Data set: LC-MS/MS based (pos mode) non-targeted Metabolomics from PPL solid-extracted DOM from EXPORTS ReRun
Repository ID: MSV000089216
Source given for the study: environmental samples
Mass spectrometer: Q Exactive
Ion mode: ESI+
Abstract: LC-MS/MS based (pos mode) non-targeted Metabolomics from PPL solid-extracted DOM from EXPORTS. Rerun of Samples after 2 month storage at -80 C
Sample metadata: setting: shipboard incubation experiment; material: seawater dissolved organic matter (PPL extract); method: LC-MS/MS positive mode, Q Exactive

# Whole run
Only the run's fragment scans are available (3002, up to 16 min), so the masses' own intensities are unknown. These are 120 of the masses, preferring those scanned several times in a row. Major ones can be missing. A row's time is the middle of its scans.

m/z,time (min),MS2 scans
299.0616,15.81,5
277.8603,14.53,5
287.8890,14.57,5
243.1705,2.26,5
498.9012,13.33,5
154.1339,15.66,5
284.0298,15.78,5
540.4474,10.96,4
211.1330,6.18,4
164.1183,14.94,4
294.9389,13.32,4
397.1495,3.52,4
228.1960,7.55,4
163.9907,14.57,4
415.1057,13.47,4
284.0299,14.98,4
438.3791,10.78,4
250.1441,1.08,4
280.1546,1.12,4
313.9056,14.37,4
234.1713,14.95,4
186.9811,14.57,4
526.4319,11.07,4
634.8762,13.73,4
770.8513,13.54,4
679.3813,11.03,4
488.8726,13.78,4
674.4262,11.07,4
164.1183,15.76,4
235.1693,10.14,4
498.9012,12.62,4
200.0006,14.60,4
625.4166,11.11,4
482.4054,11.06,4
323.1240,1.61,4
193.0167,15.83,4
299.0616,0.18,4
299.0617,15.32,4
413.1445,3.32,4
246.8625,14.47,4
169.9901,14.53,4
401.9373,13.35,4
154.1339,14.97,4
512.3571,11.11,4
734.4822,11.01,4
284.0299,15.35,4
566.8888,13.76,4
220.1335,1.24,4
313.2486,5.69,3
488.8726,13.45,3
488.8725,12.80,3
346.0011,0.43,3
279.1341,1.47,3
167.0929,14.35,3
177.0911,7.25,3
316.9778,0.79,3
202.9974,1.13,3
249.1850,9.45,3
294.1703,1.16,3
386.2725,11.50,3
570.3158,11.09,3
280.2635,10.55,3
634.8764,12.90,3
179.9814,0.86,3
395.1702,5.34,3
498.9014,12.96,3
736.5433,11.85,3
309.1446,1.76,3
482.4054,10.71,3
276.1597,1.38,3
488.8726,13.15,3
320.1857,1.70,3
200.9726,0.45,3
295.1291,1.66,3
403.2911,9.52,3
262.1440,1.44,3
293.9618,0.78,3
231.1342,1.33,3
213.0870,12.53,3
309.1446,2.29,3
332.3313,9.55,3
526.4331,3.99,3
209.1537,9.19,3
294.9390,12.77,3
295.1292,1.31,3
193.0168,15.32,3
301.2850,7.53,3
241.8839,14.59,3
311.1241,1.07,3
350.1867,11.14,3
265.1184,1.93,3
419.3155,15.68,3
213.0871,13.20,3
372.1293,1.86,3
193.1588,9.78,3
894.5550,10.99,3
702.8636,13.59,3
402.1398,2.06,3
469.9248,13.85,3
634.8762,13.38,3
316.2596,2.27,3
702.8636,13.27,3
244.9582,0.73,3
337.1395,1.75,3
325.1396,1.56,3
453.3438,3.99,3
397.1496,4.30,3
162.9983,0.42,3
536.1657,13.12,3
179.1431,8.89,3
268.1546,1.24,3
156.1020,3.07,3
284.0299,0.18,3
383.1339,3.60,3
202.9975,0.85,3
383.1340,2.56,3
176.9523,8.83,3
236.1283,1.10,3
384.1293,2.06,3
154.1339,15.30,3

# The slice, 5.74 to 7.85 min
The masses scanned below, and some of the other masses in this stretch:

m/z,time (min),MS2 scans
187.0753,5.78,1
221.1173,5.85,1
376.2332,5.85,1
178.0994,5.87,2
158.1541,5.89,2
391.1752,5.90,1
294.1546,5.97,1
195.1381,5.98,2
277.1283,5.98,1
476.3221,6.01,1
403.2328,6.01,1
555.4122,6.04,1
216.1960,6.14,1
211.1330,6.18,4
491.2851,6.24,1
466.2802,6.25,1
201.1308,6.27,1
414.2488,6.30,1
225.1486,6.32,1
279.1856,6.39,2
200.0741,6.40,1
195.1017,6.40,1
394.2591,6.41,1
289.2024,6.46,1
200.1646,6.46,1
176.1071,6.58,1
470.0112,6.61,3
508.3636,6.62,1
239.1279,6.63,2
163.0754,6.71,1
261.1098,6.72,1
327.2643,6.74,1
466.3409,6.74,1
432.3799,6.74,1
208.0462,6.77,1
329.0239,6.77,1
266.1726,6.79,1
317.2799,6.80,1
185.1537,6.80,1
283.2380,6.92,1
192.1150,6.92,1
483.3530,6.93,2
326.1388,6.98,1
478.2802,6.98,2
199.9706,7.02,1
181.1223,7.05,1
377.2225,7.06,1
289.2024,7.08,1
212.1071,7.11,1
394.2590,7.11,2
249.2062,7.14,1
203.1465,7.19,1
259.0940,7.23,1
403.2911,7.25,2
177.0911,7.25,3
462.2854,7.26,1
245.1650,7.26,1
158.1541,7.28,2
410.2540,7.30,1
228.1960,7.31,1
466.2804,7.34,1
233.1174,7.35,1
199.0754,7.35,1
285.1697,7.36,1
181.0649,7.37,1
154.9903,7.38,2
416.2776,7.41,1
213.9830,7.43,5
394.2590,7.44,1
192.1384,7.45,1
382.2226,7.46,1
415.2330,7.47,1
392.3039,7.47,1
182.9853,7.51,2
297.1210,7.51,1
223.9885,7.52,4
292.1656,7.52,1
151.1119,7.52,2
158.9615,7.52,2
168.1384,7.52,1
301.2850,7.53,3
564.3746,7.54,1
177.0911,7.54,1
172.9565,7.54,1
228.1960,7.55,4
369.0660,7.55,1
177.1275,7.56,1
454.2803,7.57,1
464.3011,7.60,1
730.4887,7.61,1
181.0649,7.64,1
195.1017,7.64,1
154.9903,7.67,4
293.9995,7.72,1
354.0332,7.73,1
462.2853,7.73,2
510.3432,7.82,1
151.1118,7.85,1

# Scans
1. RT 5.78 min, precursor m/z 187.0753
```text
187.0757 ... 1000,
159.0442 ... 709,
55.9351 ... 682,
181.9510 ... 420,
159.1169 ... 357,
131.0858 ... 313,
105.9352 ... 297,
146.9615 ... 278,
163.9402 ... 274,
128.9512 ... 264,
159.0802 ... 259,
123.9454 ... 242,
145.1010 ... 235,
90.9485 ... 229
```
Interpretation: The ion is C12H11O2+. Some main peaks are unassigned, so the spectrum may be mixed.

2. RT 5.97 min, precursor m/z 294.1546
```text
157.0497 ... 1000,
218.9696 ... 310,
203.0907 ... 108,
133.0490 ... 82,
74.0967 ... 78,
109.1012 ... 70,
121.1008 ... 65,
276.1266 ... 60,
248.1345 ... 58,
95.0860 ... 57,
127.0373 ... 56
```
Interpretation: Likely Triethyl citrate, CCOC(=O)CC(O)(CC(=O)OCC)C(=O)OCC (C12H20O7, [M+NH4]+). Likely class: Carboxylic acids and derivatives.
Peaks:
157.0497: C7H9O4+
133.0490: C5H9O4+ (loss of C7H15NO3)
121.1008: C9H13+
109.1012: C8H13+ (loss of C4H11NO7)
95.0860: C7H11+ (loss of C5H13NO7)
Candidates for C12H20O7 [M+NH4]+, with the chance of each:
Triethyl citrate, CCOC(=O)CC(O)(CC(=O)OCC)C(=O)OCC 0.82
not listed 0.18

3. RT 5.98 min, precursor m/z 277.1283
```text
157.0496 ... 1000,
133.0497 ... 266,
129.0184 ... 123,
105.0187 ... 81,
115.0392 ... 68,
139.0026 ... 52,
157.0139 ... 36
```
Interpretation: Comes out with scan 2, and the two masses fit one molecule, C12H20O7, as [M+NH4]+ there and [M+H]+ here. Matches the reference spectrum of Triethyl citrate. Formula C12H20O7, ion [M+H]+, structure CCOC(=O)CC(O)(CC(=O)OCC)C(=O)OCC. Belongs to Organic acids and derivatives > Carboxylic acids and derivatives.
Peaks:
157.0496: C7H9O4+ (loss of C5H12O3)
133.0497: C5H9O4+ (loss of C7H12O3)
129.0184: C5H5O4+ (loss of C7H16O3)
115.0392: C5H7O3+ (loss of C7H14O4)
105.0187: C3H5O4+ (loss of C9H16O3)

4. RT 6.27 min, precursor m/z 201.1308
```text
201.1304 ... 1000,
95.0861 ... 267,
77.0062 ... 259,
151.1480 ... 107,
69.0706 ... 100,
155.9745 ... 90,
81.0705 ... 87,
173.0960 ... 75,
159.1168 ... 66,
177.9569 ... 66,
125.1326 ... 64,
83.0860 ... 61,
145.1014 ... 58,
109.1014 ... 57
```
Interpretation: The ion is C11H21OS+.
Peaks:
201.1304: C11H21OS+ (precursor)
151.1480: C11H19+ (loss of H2OS)
125.1326: C9H17+ (loss of C2H4OS)
109.1014: C8H13+ (loss of C3H8OS)
95.0861: C7H11+ (loss of C4H10OS)
83.0860: C6H11+ (loss of C5H10OS)
81.0705: C6H9+ (loss of C5H12OS)
77.0062: C2H5OS+ (loss of C9H16)
69.0706: C5H9+ (loss of C6H12OS)

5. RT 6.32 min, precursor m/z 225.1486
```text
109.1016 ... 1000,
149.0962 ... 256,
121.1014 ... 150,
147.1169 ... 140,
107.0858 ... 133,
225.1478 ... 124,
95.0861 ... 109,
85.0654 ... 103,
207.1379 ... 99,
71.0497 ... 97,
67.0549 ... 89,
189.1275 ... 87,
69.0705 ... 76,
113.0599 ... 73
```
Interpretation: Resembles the [M+H-H2O]+ spectrum of 3-hydroxy-4-decenoic acid (CCCCCC=CC(O)CC(=O)O, m/z 169.1223); the precursor differs by +C3H4O. That gives C13H21O3+. The link is tentative.
Peaks:
225.1478: C13H21O3+ (precursor)
207.1379: C13H19O2+ (loss of H2O)
189.1275: C13H17O+ (loss of 2 H2O)
149.0962: C10H13O+ (loss of C3H8O2)
113.0599: C6H9O2+ (loss of C7H12O)
109.1016: C8H13+ (loss of C5H8O3)
107.0858: C8H11+ (loss of C5H10O3)
95.0861: C7H11+ (loss of C6H10O3)
85.0654: C5H9O+ (loss of C8H12O2)
71.0497: C4H7O+ (loss of C9H14O2)
69.0705: C5H9+ (loss of C8H12O3)
67.0549: C5H7+ (loss of C8H14O3)

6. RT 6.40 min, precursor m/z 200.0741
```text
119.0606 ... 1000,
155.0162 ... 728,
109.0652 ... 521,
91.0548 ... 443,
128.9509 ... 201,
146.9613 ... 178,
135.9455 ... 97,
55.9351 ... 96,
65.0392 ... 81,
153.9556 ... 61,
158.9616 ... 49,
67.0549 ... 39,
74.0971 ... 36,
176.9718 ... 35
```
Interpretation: The ion is C9H14NO2S+. Likely class: Benzene and substituted derivatives.
Peaks:
155.0162: C7H7O2S+ (loss of C2H7N)
109.0652: C7H9O+ (loss of C2H5NOS)
91.0548: C7H7+ (loss of C2H7NO2S)
65.0392: C5H5+ (loss of C4H9NO2S)

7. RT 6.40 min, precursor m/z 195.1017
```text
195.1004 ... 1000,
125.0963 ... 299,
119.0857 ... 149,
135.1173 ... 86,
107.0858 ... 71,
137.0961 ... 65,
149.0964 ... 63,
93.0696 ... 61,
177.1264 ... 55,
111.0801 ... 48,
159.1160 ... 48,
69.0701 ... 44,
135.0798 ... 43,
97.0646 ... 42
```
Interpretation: Neutral losses: CH2O2 to 149.0964, C2H4O2 to 135.0798. Tentative formulas, best first: C11H15O3+, score 0.92. Assuming C11H15O3+: assigned product ions: 149.0964 C10H13O+, 137.0961 C9H13O+, 125.0963 C8H13O+, 119.0857 C9H11+, 111.0801 C7H11O+, 107.0858 C8H11+, 97.0646 C6H9O+, 93.0696 C7H9+, 69.0701 C5H9+.

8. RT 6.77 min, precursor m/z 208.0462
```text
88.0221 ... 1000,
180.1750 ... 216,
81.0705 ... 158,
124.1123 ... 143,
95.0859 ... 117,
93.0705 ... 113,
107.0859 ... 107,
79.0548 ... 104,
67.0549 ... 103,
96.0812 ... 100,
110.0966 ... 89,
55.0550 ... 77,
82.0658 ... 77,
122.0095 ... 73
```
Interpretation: Tentative formulas, best first: C7H14NO2S2+, score 0.52. If right, neutral C7H13NO2S2, [M+H]+. Assuming C7H14NO2S2+: assigned product ions: 122.0095 C3H8NS2+, 110.0966 C7H12N+, 96.0812 C6H10N+, 95.0859 C7H11+, 93.0705 C7H9+, 88.0221 C3H6NS+, 82.0658 C5H8N+, 81.0705 C6H9+, 79.0548 C6H7+, 67.0549 C5H7+, 55.0550 C4H7+.

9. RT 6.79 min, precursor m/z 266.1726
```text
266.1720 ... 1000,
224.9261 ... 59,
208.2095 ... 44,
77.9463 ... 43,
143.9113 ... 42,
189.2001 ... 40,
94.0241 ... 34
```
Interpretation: The ion is C13H25NNaO3+. This ion alone may not settle the call.

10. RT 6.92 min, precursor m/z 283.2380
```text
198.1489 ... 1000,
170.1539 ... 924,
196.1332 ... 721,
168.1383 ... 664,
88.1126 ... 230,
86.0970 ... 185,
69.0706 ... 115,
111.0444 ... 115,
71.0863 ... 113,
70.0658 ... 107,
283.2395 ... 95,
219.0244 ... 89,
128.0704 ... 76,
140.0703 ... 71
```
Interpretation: Likely formula C16H30N2O2 ([M+H]+, ion C16H31N2O2+).
Peaks:
283.2395: C16H31N2O2+ (precursor)
198.1489: C11H20NO2+ (loss of C5H11N)
196.1332: C11H18NO2+ (loss of C5H13N)
170.1539: C10H20NO+ (loss of C6H11NO)
168.1383: C10H18NO+ (loss of C6H13NO)
140.0703: C7H10NO2+ (loss of C9H21N)
128.0704: C6H10NO2+ (loss of C10H21N)
111.0444: C6H7O2+ (loss of C10H24N2)
88.1126: C5H14N+ (loss of C11H17NO2)
86.0970: C5H12N+ (loss of C11H19NO2)
71.0863: C5H11+
70.0658: C4H8N+
69.0706: C5H9+

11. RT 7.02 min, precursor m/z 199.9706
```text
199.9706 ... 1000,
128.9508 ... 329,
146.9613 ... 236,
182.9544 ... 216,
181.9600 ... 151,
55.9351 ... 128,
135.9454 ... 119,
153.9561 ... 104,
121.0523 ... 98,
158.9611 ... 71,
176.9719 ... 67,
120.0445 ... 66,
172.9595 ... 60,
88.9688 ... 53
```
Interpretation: Reads as iron adduct ion (FeC5H8N2OS+).

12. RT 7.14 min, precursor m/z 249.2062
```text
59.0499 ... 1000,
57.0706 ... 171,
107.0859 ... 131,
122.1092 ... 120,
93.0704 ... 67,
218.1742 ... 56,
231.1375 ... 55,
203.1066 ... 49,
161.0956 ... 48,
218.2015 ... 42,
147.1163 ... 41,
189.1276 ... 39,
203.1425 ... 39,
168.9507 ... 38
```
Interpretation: Likely formula C13H28O4 ([M+H]+, ion C13H29O4+). Likely class: Organooxygen compounds.
Peaks:
147.1163: C11H15+
107.0859: C8H11+
93.0704: C7H9+
59.0499: C3H7O+ (loss of C10H22O3)
57.0706: C4H9+ (loss of C9H20O4)

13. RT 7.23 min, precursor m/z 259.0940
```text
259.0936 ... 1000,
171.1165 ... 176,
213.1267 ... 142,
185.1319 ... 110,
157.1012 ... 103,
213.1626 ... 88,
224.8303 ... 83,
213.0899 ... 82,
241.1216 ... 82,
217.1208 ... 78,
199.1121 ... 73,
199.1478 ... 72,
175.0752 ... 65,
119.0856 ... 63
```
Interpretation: Likely formula C13H16O4 ([M+Na]+, ion C13H16NaO4+).

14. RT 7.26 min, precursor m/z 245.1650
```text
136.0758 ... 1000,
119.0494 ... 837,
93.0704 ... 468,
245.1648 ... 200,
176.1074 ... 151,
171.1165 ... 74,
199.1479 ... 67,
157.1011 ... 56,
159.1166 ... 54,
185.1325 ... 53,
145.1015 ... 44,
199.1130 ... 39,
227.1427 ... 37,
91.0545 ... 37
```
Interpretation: The ion is C15H21N2O+.
Peaks:
245.1648: C15H21N2O+ (precursor)
185.1325: C14H17+ (loss of CH4N2O)
176.1074: C11H14NO+ (loss of C4H7N)
171.1165: C13H15+ (loss of C2H6N2O)
159.1166: C12H15+ (loss of C3H6N2O)
157.1011: C12H13+ (loss of C3H8N2O)
145.1015: C11H13+ (loss of C4H8N2O)
136.0758: C8H10NO+ (loss of C7H11N)
119.0494: C8H7O+ (loss of C7H14N2)
93.0704: C7H9+ (loss of C8H12N2O)

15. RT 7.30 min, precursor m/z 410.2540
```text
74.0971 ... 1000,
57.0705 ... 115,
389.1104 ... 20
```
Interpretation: The ion is C22H36NO6+.
Peaks:
74.0971: C4H12N+
57.0705: C4H9+

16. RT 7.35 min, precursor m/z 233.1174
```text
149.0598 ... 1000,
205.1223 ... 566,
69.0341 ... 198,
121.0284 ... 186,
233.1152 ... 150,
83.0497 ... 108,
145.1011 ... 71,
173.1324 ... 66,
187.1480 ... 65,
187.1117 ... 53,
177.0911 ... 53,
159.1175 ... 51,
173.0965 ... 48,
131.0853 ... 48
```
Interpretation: The ion is C14H17O3+. Likely class: Organooxygen compounds.
Peaks:
233.1152: C14H17O3+ (precursor)
205.1223: C13H17O2+ (loss of CO)
187.1117: C13H15O+ (loss of CH2O2)
177.0911: C11H13O2+ (loss of C3H4O)
173.0965: C12H13O+ (loss of C2H4O2)
159.1175: C12H15+ (loss of C2H2O3)
149.0598: C9H9O2+ (loss of C5H8O)
145.1011: C11H13+ (loss of C3H4O3)
131.0853: C10H11+ (loss of C4H6O3)
121.0284: C7H5O2+ (loss of C7H12O)
83.0497: C5H7O+ (loss of C9H10O2)
69.0341: C4H5O+ (loss of C10H12O2)

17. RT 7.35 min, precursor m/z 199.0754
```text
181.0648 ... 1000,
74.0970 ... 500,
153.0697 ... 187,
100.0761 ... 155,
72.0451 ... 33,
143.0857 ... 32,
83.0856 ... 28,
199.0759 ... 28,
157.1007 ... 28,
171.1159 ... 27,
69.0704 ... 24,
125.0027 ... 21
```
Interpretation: Likely formula C13H10O2 ([M+H]+, ion C13H11O2+).
Peaks:
199.0759: C13H11O2+ (precursor)
181.0648: C13H9O+ (loss of H2O)
153.0697: C12H9+ (loss of CH2O2)
Candidates for C13H10O2 [M+H]+, with the chance of each:
Xanthydrol, OC1c2ccccc2Oc2ccccc21 0.05
4-phenylbenzoic-acid, O=C(O)c1ccc(-c2ccccc2)cc1 0.04
2-phenylbenzoic acid, O=C(O)c1ccccc1-c1ccccc1 0.03
not listed 0.88

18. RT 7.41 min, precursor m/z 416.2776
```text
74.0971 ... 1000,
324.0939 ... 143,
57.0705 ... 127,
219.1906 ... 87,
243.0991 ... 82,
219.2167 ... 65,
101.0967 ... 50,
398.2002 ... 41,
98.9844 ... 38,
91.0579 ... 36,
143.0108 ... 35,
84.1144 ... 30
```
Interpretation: The ion is C18H43NO7P+. Likely class: Organic phosphoric acids and derivatives.
Peaks:
243.0991: C8H20O6P+ (loss of C10H23NO)
101.0967: C6H13O+
57.0705: C4H9+

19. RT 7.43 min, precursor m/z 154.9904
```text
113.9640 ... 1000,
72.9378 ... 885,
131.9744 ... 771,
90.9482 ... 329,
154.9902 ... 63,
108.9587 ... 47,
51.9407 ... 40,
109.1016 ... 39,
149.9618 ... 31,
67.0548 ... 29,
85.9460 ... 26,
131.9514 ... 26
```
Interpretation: Reads as inorganic or metal-containing ion.

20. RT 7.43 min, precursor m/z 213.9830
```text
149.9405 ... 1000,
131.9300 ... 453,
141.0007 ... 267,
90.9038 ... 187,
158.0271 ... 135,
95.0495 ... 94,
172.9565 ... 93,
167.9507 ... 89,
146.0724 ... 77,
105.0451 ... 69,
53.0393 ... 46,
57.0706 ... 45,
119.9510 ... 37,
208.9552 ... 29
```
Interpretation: Reads as inorganic or metal-containing ion. This scan alone may not settle the call.

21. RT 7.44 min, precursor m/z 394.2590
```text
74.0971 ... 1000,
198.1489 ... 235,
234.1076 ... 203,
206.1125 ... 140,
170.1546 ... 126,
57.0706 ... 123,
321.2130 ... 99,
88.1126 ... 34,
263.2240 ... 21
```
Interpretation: Tentative composition C22H36NO5+.
Peaks:
198.1489: C11H20NO2+ (loss of C11H16O3)
170.1546: C10H20NO+
74.0971: C4H12N+
57.0706: C4H9+

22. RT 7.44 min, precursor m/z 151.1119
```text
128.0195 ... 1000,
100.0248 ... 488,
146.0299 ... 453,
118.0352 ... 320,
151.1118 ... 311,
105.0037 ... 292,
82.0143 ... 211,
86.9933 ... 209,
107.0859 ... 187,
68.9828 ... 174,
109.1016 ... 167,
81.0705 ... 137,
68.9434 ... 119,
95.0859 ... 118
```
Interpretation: The ion is C10H15O+. Some main peaks are unassigned, so the spectrum may be mixed.

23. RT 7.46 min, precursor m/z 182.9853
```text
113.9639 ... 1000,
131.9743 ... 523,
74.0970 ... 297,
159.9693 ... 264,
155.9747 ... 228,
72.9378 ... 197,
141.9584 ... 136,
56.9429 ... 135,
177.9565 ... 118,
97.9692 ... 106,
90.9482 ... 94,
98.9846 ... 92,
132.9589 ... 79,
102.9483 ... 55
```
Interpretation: Reads as inorganic or metal-containing ion.

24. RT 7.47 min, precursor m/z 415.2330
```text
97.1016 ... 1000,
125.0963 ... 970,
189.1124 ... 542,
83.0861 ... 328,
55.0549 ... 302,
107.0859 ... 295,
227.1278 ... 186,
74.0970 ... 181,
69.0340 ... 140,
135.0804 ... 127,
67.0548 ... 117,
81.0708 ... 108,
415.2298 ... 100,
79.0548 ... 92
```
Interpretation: The ion is C21H35O8+.
Peaks:
415.2298: C21H35O8+ (precursor)
227.1278: C12H19O4+ (loss of C9H16O4)
189.1124: C9H17O4+
135.0804: C9H11O+
125.0963: C8H13O+
107.0859: C8H11+
97.1016: C7H13+
83.0861: C6H11+
81.0708: C6H9+
79.0548: C6H7+
69.0340: C4H5O+
67.0548: C5H7+
55.0549: C4H7+

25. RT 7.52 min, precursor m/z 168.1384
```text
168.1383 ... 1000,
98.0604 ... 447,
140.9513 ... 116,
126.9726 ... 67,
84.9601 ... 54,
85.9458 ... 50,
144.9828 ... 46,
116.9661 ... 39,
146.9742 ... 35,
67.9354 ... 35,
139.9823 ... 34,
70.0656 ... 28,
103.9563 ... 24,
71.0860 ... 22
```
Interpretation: The ion is C10H18NO+.
Peaks:
168.1383: C10H18NO+ (precursor)
98.0604: C5H8NO+ (loss of C5H10)
71.0860: C5H11+ (loss of C5H7NO)
70.0656: C4H8N+ (loss of C6H10O)

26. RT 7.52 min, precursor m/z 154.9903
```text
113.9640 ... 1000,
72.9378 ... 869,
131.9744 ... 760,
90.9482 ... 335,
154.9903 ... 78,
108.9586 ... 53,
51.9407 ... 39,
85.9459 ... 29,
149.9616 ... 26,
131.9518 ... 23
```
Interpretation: Reads as inorganic or metal-containing ion.

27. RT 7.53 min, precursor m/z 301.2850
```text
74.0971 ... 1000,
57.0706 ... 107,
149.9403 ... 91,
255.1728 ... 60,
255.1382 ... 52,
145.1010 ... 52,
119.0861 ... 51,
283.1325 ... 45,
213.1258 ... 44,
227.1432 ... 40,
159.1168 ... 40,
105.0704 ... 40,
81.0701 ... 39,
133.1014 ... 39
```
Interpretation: Tentative composition C17H37N2O2+. This scan alone may not settle the call.
Peaks:
159.1168: C12H15+
145.1010: C11H13+
119.0861: C9H11+
74.0971: C4H12N+
57.0706: C4H9+

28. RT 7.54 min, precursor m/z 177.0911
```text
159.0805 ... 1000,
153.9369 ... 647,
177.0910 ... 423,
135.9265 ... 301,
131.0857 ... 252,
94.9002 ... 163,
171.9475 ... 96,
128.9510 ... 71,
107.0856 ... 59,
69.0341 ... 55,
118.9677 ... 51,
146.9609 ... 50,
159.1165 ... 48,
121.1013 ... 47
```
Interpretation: Likely formula C11H12O2 ([M+H]+, ion C11H13O2+).
Peaks:
177.0910: C11H13O2+ (precursor)
159.0805: C11H11O+ (loss of H2O)
131.0857: C10H11+ (loss of CH2O2)
121.1013: C9H13+ (loss of C2O2)
107.0856: C8H11+ (loss of C3H2O2)
69.0341: C4H5O+ (loss of C7H8O)

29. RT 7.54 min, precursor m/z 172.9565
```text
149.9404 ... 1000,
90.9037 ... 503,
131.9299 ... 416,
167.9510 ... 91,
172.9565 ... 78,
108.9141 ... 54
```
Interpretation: Reads as inorganic or metal-containing ion.

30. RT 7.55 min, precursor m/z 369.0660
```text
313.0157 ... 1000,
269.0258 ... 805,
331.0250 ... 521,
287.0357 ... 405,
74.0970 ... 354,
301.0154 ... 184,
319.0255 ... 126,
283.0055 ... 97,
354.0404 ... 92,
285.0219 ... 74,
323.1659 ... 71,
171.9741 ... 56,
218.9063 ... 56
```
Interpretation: Small ions: 74.0970 C4H12N+. Tentative formulas, best first: C16H15ClFN2O5+, score 0.19.

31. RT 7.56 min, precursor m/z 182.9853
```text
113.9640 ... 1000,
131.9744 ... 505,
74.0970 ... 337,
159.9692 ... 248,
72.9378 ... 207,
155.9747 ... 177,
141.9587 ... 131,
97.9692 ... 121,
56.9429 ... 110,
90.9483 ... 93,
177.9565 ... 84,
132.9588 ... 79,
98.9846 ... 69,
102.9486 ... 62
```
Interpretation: Reads as inorganic or metal-containing ion.

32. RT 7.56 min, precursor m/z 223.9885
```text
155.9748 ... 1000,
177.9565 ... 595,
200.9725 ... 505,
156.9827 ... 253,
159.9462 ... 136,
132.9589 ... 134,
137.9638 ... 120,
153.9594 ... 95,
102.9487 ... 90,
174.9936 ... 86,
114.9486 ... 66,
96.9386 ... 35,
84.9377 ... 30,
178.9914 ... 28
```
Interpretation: Reads as inorganic or metal-containing ion.

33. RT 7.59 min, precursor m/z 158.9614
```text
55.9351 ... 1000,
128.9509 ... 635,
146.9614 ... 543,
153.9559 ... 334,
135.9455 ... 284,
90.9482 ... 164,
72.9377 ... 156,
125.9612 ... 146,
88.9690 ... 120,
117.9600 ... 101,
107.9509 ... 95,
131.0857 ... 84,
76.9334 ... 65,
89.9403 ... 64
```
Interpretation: Reads as salt cluster ion.

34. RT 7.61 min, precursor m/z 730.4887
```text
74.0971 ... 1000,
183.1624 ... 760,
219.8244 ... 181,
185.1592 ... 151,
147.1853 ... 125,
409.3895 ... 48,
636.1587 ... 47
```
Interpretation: Small ions: 74.0971 C4H12N+. Tentative formulas, best first: C42H68NO9+, score 0.29.

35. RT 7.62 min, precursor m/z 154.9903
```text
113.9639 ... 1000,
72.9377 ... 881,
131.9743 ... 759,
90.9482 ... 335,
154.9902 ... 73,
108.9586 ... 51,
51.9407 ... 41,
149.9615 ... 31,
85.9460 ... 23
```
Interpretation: Reads as inorganic or metal-containing ion.

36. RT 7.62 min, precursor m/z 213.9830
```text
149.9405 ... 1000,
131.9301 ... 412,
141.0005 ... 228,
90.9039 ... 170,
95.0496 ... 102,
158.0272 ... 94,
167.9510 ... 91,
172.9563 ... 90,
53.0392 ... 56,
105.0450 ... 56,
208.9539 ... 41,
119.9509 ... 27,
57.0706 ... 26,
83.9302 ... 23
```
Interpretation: Reads as inorganic or metal-containing ion. This scan alone may not settle the call.

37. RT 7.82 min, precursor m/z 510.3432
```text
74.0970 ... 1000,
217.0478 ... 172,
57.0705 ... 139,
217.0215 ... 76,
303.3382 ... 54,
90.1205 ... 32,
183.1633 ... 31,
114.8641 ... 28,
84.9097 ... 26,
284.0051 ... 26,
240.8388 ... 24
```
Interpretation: Small ions: 74.0970 C4H12N+, 57.0705 C4H9+.

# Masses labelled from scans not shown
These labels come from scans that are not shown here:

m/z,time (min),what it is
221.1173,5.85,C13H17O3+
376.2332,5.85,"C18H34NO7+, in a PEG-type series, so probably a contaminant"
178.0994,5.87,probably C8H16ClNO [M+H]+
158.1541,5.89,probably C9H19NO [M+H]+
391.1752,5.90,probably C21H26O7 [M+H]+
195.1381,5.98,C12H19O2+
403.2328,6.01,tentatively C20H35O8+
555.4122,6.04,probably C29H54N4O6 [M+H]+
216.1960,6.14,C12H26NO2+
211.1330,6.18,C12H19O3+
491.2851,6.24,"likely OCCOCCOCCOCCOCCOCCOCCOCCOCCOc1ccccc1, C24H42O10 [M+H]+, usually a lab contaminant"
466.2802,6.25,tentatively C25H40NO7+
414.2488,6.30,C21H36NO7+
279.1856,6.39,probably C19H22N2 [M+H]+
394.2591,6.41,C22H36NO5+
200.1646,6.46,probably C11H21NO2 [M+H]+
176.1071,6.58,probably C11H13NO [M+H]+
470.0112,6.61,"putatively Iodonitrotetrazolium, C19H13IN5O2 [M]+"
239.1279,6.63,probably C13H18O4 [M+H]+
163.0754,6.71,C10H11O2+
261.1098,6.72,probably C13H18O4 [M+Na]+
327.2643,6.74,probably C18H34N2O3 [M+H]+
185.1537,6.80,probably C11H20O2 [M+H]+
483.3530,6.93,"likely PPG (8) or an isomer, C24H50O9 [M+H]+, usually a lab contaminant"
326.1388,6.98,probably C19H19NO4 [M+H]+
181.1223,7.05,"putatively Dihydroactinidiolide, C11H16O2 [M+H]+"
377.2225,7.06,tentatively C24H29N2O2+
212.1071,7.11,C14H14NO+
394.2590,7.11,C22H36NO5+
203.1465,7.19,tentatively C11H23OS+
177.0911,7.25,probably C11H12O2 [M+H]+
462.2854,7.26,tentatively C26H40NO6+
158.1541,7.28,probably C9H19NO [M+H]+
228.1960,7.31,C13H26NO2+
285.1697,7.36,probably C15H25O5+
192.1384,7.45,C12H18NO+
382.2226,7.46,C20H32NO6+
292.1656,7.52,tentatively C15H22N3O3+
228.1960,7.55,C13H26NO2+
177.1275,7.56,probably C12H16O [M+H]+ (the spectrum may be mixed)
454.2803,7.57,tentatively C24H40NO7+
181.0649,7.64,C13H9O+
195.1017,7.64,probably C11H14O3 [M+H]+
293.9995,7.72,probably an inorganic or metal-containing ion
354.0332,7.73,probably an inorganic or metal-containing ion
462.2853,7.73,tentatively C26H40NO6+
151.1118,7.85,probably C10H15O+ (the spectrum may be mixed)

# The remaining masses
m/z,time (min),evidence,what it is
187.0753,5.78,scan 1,probably C12H11O2+ (the spectrum may be mixed)
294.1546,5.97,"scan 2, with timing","probably [M+NH4]+ of the molecule that gives 277.1283 (putatively Triethyl citrate), usually a lab contaminant"
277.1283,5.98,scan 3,"putatively Triethyl citrate, C12H20O7 [M+H]+, usually a lab contaminant"
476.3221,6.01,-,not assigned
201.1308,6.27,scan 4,C11H21OS+
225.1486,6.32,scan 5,C13H21O3+
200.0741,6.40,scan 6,C9H14NO2S+
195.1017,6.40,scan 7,not assigned
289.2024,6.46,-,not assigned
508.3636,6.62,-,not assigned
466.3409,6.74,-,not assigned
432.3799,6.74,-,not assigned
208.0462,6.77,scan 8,not assigned
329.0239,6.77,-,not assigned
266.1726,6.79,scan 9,probably C13H25NNaO3+
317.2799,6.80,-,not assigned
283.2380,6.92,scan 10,probably C16H30N2O2 [M+H]+
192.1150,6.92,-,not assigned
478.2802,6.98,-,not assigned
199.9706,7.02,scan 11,probably an iron adduct ion
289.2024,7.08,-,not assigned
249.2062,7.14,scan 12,probably C13H28O4 [M+H]+
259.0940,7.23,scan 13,probably C13H16O4 [M+Na]+
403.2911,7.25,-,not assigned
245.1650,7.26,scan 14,C15H21N2O+
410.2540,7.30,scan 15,C22H36NO6+
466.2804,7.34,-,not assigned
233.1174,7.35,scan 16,C14H17O3+
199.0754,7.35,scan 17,probably C13H10O2 [M+H]+
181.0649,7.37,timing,probably [M+H-H2O]+ of the molecule that gives 199.0754 (C13H10O2)
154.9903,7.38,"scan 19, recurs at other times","probably an inorganic or metal-containing ion (perhaps background, or a peak's tail)"
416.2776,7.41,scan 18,C18H43NO7P+
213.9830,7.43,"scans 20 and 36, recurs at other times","probably an inorganic or metal-containing ion (perhaps background, or a peak's tail)"
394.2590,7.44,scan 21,tentatively C22H36NO5+
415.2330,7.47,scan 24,C21H35O8+
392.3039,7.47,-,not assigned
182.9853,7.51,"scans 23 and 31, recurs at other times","probably an inorganic or metal-containing ion (perhaps background, or a peak's tail)"
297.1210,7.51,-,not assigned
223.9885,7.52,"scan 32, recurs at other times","probably an inorganic or metal-containing ion (perhaps background, or a peak's tail)"
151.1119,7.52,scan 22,probably C10H15O+ (the spectrum may be mixed)
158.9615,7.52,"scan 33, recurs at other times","probably a salt cluster ion (perhaps background, or a peak's tail)"
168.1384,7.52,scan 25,C10H18NO+
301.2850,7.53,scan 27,tentatively C17H37N2O2+
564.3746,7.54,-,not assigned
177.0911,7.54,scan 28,probably C11H12O2 [M+H]+
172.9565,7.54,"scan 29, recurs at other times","probably an inorganic or metal-containing ion (perhaps background, or a peak's tail)"
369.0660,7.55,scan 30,not assigned
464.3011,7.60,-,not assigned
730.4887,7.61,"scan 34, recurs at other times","not assigned (perhaps background, or a peak's tail)"
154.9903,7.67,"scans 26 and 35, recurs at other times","probably an inorganic or metal-containing ion (perhaps background, or a peak's tail)"
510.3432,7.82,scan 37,not assigned

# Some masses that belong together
- At 5.98 min, 2 masses probably come from one molecule, putatively Triethyl citrate (C12H20O7), usually a lab contaminant: 277.1283 [M+H]+ and 294.1546 [M+NH4]+.
- At 7.35 min, 2 masses probably come from one molecule, C13H10O2: 199.0754 [M+H]+ and 181.0649 [M+H-H2O]+.